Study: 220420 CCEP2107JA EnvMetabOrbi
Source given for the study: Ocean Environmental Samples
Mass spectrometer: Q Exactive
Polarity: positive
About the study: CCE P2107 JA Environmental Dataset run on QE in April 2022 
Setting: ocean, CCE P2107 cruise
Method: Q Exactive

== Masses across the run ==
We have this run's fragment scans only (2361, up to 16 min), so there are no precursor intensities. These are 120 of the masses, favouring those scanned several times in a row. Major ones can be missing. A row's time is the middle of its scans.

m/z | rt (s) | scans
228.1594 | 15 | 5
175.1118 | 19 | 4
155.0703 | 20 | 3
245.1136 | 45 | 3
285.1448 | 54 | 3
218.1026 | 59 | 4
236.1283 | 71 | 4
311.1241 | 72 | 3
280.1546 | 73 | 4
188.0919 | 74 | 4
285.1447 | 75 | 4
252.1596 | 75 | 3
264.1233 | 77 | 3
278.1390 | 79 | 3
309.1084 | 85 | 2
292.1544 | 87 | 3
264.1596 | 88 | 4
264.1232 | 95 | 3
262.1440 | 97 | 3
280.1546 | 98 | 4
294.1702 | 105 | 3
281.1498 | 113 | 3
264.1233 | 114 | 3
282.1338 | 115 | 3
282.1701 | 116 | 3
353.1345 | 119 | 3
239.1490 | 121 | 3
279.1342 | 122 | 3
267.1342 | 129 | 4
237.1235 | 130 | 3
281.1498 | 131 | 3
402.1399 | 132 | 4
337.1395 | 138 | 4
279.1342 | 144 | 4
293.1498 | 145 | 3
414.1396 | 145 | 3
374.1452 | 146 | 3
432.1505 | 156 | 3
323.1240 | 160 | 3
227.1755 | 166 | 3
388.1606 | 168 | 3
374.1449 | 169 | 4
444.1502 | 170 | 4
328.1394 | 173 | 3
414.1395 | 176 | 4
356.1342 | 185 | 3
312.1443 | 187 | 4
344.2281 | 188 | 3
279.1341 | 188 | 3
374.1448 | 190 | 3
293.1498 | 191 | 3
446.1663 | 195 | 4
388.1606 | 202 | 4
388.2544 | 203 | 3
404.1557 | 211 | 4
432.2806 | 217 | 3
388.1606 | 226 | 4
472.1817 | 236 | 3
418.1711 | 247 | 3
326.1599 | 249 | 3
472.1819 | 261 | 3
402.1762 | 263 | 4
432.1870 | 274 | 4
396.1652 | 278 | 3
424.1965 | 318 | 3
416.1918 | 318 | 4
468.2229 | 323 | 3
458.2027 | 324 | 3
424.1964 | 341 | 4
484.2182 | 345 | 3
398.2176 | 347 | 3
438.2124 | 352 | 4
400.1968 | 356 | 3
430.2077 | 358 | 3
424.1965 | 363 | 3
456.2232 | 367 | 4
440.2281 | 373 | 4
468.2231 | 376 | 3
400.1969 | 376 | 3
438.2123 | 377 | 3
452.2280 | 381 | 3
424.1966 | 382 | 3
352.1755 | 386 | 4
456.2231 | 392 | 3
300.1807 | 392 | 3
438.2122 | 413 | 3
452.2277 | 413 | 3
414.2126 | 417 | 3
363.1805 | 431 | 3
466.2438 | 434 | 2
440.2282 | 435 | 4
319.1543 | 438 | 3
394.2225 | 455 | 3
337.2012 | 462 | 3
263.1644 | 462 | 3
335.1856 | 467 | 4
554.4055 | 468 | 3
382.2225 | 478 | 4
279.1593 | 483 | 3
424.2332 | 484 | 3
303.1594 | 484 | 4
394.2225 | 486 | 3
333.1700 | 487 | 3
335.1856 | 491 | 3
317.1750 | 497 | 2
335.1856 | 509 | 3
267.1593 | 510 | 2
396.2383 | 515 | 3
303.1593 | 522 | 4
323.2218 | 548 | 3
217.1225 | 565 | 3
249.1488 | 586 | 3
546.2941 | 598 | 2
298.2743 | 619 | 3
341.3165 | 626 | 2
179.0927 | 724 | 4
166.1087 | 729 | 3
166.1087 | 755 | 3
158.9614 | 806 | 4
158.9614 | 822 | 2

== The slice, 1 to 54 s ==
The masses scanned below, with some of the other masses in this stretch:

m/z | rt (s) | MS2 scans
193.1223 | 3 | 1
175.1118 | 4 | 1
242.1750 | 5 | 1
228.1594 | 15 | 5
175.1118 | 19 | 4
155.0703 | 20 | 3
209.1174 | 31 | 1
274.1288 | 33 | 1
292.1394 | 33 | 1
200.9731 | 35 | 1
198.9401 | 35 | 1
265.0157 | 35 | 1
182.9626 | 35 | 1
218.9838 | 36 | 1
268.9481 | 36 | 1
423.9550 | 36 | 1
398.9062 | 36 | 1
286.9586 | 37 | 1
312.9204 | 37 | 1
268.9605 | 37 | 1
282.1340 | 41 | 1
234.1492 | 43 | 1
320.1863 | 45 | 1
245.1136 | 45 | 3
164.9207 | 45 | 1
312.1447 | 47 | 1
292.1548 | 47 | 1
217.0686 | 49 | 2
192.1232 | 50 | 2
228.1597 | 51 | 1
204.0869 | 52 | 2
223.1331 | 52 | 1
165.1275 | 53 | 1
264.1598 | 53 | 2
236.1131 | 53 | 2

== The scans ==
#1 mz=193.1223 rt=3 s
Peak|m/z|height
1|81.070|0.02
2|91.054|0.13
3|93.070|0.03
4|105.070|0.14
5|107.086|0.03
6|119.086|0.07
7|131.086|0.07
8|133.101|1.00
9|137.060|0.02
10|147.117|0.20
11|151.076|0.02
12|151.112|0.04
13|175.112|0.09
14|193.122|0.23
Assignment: The ion is C12H17O2+. May be an in-source fragment.
Peaks:
- 91.054 C7H7+
- 105.070 C8H9+
- 119.086 C9H11+
- 131.086 C10H11+
- 147.117 C11H15+
- 175.112 C12H15O+
- 193.122 C12H17O2+ precursor

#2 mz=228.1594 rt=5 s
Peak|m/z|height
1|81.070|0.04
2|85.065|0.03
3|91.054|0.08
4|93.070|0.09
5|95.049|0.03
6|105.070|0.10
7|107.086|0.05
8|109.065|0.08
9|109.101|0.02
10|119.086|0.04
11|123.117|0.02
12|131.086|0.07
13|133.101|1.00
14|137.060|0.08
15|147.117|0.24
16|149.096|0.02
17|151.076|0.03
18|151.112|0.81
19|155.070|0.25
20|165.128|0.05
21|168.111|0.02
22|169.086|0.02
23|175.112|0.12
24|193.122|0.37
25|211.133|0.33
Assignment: The ion is C12H22NO3+.
Peaks:
- 81.070 C6H9+
- 91.054 C7H7+
- 93.070 C7H9+
- 105.070 C8H9+
- 107.086 C8H11+
- 109.065 C7H9O+
- 131.086 C10H11+
- 147.117 C11H15+
- 151.112 C10H15O+
- 155.070 C8H11O3+
- 165.128 C11H17O+
- 175.112 C12H15O+
- 193.122 C12H17O2+
- 211.133 C12H19O3+

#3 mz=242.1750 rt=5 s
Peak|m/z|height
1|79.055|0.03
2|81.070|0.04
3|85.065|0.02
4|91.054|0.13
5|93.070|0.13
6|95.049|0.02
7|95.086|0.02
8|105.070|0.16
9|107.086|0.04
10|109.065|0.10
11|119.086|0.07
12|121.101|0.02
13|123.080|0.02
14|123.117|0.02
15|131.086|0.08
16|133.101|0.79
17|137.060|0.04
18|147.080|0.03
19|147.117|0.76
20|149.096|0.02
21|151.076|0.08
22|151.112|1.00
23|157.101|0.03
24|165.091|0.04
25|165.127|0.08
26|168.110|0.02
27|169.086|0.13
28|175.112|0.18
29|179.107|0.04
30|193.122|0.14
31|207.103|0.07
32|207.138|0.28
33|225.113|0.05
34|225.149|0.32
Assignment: The ion is C13H24NO3+.
Peaks:
- 81.070 C6H9+
- 91.054 C7H7+
- 93.070 C7H9+
- 105.070 C8H9+
- 107.086 C8H11+
- 109.065 C7H9O+
- 119.086 C9H11+
- 131.086 C10H11+
- 147.117 C11H15+
- 151.112 C10H15O+
- 165.127 C11H17O+
- 169.086 C9H13O3+
- 175.112 C12H15O+
- 193.122 C12H17O2+
- 207.138 C13H19O2+
- 225.149 C13H21O3+

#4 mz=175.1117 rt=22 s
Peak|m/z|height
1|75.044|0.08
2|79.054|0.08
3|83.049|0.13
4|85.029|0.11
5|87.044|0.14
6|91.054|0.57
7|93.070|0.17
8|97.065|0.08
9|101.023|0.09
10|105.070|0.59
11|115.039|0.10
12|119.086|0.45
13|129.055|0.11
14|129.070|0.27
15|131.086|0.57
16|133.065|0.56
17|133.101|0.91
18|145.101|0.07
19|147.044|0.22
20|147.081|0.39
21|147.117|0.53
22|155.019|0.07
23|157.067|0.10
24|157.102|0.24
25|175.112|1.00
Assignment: The ion is C12H15O+.
Peaks:
- 79.054 C6H7+
- 83.049 C5H7O+
- 91.054 C7H7+
- 93.070 C7H9+
- 97.065 C6H9O+
- 105.070 C8H9+
- 119.086 C9H11+
- 129.070 C10H9+
- 131.086 C10H11+
- 133.065 C9H9O+
- 147.081 C10H11O+
- 147.117 C11H15+
- 157.102 C12H13+
- 175.112 C12H15O+ precursor

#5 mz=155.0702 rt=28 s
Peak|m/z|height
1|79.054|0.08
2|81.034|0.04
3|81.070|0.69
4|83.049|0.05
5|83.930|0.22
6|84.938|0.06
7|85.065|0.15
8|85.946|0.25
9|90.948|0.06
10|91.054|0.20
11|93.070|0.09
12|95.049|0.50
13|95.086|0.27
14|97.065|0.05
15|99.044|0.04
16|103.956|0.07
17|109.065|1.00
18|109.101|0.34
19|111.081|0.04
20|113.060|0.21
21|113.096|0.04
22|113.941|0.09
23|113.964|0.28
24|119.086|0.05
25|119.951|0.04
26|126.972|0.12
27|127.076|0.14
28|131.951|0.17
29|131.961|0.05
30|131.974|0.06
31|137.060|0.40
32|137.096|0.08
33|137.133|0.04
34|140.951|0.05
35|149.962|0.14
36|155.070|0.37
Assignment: The ion is C8H11O3+. May be an in-source fragment.
Peaks:
- 79.054 C6H7+
- 81.034 C5H5O+
- 81.070 C6H9+
- 83.049 C5H7O+
- 85.065 C5H9O+
- 91.054 C7H7+
- 93.070 C7H9+
- 95.049 C6H7O+
- 97.065 C6H9O+
- 99.044 C5H7O2+
- 109.065 C7H9O+
- 111.081 C7H11O+
- 113.060 C6H9O2+
- 127.076 C7H11O2+
- 137.060 C8H9O2+
- 155.070 C8H11O3+ precursor

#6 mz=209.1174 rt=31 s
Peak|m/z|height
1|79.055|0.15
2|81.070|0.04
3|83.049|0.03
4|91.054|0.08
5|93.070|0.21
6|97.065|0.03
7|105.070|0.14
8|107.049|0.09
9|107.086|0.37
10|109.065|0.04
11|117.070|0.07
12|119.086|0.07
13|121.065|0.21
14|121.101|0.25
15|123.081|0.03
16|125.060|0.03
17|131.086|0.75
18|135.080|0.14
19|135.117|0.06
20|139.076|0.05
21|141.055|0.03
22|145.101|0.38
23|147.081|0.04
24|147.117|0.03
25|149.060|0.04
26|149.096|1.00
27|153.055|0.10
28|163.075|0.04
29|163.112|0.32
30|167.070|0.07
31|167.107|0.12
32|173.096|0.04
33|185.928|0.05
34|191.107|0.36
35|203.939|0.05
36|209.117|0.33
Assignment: [M+H-H2O]+ of C12H18O4; a weak lead is 12-hydroxyjasmonic acid, O=C(O)CC1CCC(=O)C1CC=CCCO or something close to it.
Ranked candidates for C12H18O4 [M+H-H2O]+:
- 12-hydroxyjasmonic acid, O=C(O)CC1CCC(=O)C1CC=CCCO: 11%
- 4'-hydroxyjasmonic acid, CC(O)C=CCC1C(=O)CCC1CC(=O)O: 6%
- none of these: 83%
Peaks:
- 79.055 C6H7+
- 81.070 C6H9+
- 91.054 C7H7+
- 93.070 C7H9+
- 105.070 C8H9+
- 107.049 C7H7O+
- 107.086 C8H11+
- 117.070 C9H9+
- 119.086 C9H11+
- 121.065 C8H9O+
- 121.101 C9H13+
- 131.086 C10H11+
- 135.080 C9H11O+
- 135.117 C10H15+
- 139.076 C8H11O2+
- 149.060 C9H9O2+
- 149.096 C10H13O+
- 153.055 C8H9O3+
- 163.112 C11H15O+
- 167.070 C9H11O3+
- 167.107 C10H15O2+
- 191.107 C12H15O2+
- 209.117 C12H17O3+ precursor

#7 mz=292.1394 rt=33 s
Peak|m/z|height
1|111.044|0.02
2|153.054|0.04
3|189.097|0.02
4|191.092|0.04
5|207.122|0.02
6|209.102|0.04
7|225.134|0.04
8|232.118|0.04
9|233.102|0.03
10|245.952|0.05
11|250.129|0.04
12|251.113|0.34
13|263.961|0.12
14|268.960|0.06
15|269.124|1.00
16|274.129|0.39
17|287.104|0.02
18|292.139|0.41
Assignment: Tentative composition C12H22NO7+. Another ion of the same compound would help confirm this.

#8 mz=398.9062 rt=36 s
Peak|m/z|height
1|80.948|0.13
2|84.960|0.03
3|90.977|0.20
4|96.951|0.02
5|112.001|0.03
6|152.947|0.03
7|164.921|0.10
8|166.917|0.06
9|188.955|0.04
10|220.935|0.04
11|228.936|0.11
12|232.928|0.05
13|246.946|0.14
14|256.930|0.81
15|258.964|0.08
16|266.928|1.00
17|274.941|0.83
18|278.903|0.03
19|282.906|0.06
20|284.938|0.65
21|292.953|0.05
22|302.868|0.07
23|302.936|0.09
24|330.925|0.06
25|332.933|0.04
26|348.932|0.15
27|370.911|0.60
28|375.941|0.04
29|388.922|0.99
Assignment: Reads as inorganic or metal-containing ion.

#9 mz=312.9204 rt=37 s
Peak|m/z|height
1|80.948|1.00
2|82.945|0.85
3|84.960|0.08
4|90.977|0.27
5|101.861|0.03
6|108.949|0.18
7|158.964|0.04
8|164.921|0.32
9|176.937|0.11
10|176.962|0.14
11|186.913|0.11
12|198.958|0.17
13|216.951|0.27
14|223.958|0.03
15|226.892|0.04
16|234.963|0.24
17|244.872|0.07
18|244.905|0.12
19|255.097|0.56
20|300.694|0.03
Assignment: Reads as inorganic or metal-containing ion.

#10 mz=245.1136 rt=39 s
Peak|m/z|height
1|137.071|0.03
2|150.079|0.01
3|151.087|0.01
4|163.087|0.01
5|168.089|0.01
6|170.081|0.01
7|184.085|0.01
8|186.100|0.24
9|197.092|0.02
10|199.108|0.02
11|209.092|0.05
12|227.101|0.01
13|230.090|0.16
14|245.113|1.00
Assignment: [M+H]+ of C10H16N2O5, probably Palythine, COC1=C(NCC(=O)O)CC(O)(CO)CC1=N. Class: Carboxylic acids and derivatives.
Ranked candidates for C10H16N2O5 [M+H]+:
- Palythine, COC1=C(NCC(=O)O)CC(O)(CO)CC1=N: 79%
- none of these: 21%
Peaks:
- 137.071 C7H9N2O+
- 151.087 C8H11N2O+
- 197.092 C9H13N2O3+
- 199.108 C9H15N2O3+
- 209.092 C10H13N2O3+
- 230.090 C9H14N2O5+•
- 245.113 C10H17N2O5+ precursor

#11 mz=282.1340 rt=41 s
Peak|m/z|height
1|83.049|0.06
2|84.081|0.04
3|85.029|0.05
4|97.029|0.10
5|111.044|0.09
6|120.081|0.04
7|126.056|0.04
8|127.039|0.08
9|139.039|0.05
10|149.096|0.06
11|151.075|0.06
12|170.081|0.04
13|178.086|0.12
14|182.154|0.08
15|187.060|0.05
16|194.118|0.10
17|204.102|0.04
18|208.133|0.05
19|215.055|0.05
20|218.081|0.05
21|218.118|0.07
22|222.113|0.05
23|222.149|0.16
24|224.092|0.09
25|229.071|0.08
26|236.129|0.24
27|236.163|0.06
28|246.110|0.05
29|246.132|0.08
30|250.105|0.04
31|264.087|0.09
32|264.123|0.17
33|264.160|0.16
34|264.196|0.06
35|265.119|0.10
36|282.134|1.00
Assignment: Likely formula C14H19NO5 ([M+H]+, ion C14H20NO5+).
Ranked candidates for C14H19NO5 [M+H]+:
- CC(=O)CC(C)NC(Cc1ccc(O)c(O)c1)C(=O)O: 6%
- CC(=O)C=CC=C(C)C1CNC(C(=O)O)C1CC(=O)O (in silico): 5%
- none of these: 89%
Peaks:
- 83.049 C5H7O+
- 84.081 C5H10N+
- 85.029 C4H5O2+
- 97.029 C5H5O2+
- 111.044 C6H7O2+
- 120.081 C8H10N+
- 126.056 C6H8NO2+
- 127.039 C6H7O3+
- 139.039 C7H7O3+
- 149.096 C10H13O+
- 151.075 C9H11O2+
- 170.081 C8H12NO3+
- 178.086 C10H12NO2+
- 182.154 C11H20NO+
- 187.060 C8H11O5+
- 194.118 C11H16NO2+
- 204.102 C12H14NO2+
- 208.133 C12H18NO2+
- 218.081 C12H12NO3+
- 218.118 C13H16NO2+
- 222.113 C12H16NO3+
- 224.092 C11H14NO4+
- 236.129 C13H18NO3+
- 264.123 C14H18NO4+
- 282.134 C14H20NO5+ precursor

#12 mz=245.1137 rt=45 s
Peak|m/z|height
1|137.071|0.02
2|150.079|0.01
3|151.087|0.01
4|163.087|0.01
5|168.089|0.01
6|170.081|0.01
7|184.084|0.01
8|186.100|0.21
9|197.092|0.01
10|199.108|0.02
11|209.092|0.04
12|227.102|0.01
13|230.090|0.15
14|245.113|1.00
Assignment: [M+H]+ of C10H16N2O5, probably Palythine, COC1=C(NCC(=O)O)CC(O)(CO)CC1=N. Class: Carboxylic acids and derivatives.
Ranked candidates for C10H16N2O5 [M+H]+:
- Palythine, COC1=C(NCC(=O)O)CC(O)(CO)CC1=N: 79%
- none of these: 21%
Peaks:
- 137.071 C7H9N2O+
- 151.087 C8H11N2O+
- 197.092 C9H13N2O3+
- 199.108 C9H15N2O3+
- 209.092 C10H13N2O3+
- 227.102 C10H15N2O4+
- 230.090 C9H14N2O5+•
- 245.113 C10H17N2O5+ precursor

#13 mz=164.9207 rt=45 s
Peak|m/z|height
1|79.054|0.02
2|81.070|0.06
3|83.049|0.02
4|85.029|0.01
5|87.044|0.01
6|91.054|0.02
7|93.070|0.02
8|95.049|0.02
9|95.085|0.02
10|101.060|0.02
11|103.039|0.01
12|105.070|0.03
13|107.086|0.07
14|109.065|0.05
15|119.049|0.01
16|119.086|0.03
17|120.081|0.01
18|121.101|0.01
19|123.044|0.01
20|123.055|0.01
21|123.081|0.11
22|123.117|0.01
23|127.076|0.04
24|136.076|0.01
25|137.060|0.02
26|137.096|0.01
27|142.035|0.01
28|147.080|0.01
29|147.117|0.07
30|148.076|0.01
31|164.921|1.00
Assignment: Formula: undetermined. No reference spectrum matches.

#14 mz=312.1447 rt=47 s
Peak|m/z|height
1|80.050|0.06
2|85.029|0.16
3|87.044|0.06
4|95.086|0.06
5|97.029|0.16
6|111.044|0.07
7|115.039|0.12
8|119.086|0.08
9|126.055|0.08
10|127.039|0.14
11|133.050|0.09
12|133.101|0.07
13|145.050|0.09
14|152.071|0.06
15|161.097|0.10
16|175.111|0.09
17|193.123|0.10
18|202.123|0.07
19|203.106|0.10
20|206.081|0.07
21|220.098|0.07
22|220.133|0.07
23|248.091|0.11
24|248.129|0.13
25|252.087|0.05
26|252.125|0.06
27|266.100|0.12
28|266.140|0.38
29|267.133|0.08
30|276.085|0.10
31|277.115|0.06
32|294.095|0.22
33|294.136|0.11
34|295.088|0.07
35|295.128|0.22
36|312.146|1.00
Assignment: [M+H]+ of C15H21NO6; a weak lead is Domoic acid, CC(=CC=CC(C)C(=O)O)C1CNC(C(=O)O)C1CC(=O)O or something close to it.
Ranked candidates for C15H21NO6 [M+H]+:
- Domoic acid, CC(=CC=CC(C)C(=O)O)C1CNC(C(=O)O)C1CC(=O)O: 20%
- none of these: 80%
Peaks:
- 80.050 C5H6N+
- 85.029 C4H5O2+
- 87.044 C4H7O2+
- 95.086 C7H11+
- 97.029 C5H5O2+
- 111.044 C6H7O2+
- 115.039 C5H7O3+
- 119.086 C9H11+
- 126.055 C6H8NO2+
- 127.039 C6H7O3+
- 133.050 C5H9O4+
- 145.050 C6H9O4+
- 152.071 C8H10NO2+
- 161.097 C11H13O+
- 175.111 C12H15O+
- 193.123 C12H17O2+
- 202.123 C13H16NO+
- 203.106 C13H15O2+
- 206.081 C11H12NO3+
- 220.098 C12H14NO3+
- 220.133 C13H18NO2+
- 248.129 C14H18NO3+
- 252.087 C12H14NO5+
- 266.140 C14H20NO4+
- 312.146 C15H22NO6+ precursor

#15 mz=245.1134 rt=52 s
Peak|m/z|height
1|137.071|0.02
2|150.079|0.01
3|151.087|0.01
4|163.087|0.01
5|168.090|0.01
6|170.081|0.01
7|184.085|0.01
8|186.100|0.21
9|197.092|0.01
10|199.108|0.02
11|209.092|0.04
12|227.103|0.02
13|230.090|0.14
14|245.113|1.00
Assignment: [M+H]+ of C10H16N2O5, probably Palythine, COC1=C(NCC(=O)O)CC(O)(CO)CC1=N. Class: Carboxylic acids and derivatives.
Ranked candidates for C10H16N2O5 [M+H]+:
- Palythine, COC1=C(NCC(=O)O)CC(O)(CO)CC1=N: 79%
- none of these: 21%
Peaks:
- 137.071 C7H9N2O+
- 151.087 C8H11N2O+
- 197.092 C9H13N2O3+
- 199.108 C9H15N2O3+
- 209.092 C10H13N2O3+
- 227.103 C10H15N2O4+
- 230.090 C9H14N2O5+•
- 245.113 C10H17N2O5+ precursor

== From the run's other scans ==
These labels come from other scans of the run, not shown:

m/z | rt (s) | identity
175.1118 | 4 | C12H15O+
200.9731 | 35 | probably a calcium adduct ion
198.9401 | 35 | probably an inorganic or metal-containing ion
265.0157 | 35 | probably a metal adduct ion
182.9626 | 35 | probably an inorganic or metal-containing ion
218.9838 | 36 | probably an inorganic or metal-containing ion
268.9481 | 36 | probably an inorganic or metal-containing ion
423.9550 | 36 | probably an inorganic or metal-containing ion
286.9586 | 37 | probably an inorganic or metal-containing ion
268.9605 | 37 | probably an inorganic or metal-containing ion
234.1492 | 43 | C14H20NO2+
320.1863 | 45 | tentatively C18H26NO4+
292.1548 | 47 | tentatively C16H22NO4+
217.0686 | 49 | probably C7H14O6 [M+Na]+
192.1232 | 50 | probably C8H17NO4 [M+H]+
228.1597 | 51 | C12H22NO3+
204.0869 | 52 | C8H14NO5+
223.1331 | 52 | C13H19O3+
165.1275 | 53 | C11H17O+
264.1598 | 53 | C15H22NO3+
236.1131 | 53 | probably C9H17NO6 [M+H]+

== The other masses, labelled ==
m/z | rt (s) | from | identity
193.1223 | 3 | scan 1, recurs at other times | C12H17O2+ (perhaps background, or a peak's tail)
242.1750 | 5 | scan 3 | C13H24NO3+
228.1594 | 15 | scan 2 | C12H22NO3+
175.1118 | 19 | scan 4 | C12H15O+
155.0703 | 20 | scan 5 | C8H11O3+
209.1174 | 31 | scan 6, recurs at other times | tentatively 12-hydroxyjasmonic acid or an isomer, C12H18O4 [M+H-H2O]+ (perhaps background, or a peak's tail)
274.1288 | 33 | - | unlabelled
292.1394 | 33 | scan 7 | tentatively C12H22NO7+
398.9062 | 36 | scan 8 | probably an inorganic or metal-containing ion
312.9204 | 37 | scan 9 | probably an inorganic or metal-containing ion
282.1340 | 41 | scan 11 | probably C14H19NO5 [M+H]+
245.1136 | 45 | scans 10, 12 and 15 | likely Palythine, C10H16N2O5 [M+H]+
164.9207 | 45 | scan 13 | unlabelled
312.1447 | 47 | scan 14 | tentatively Domoic acid or an isomer, C15H21NO6 [M+H]+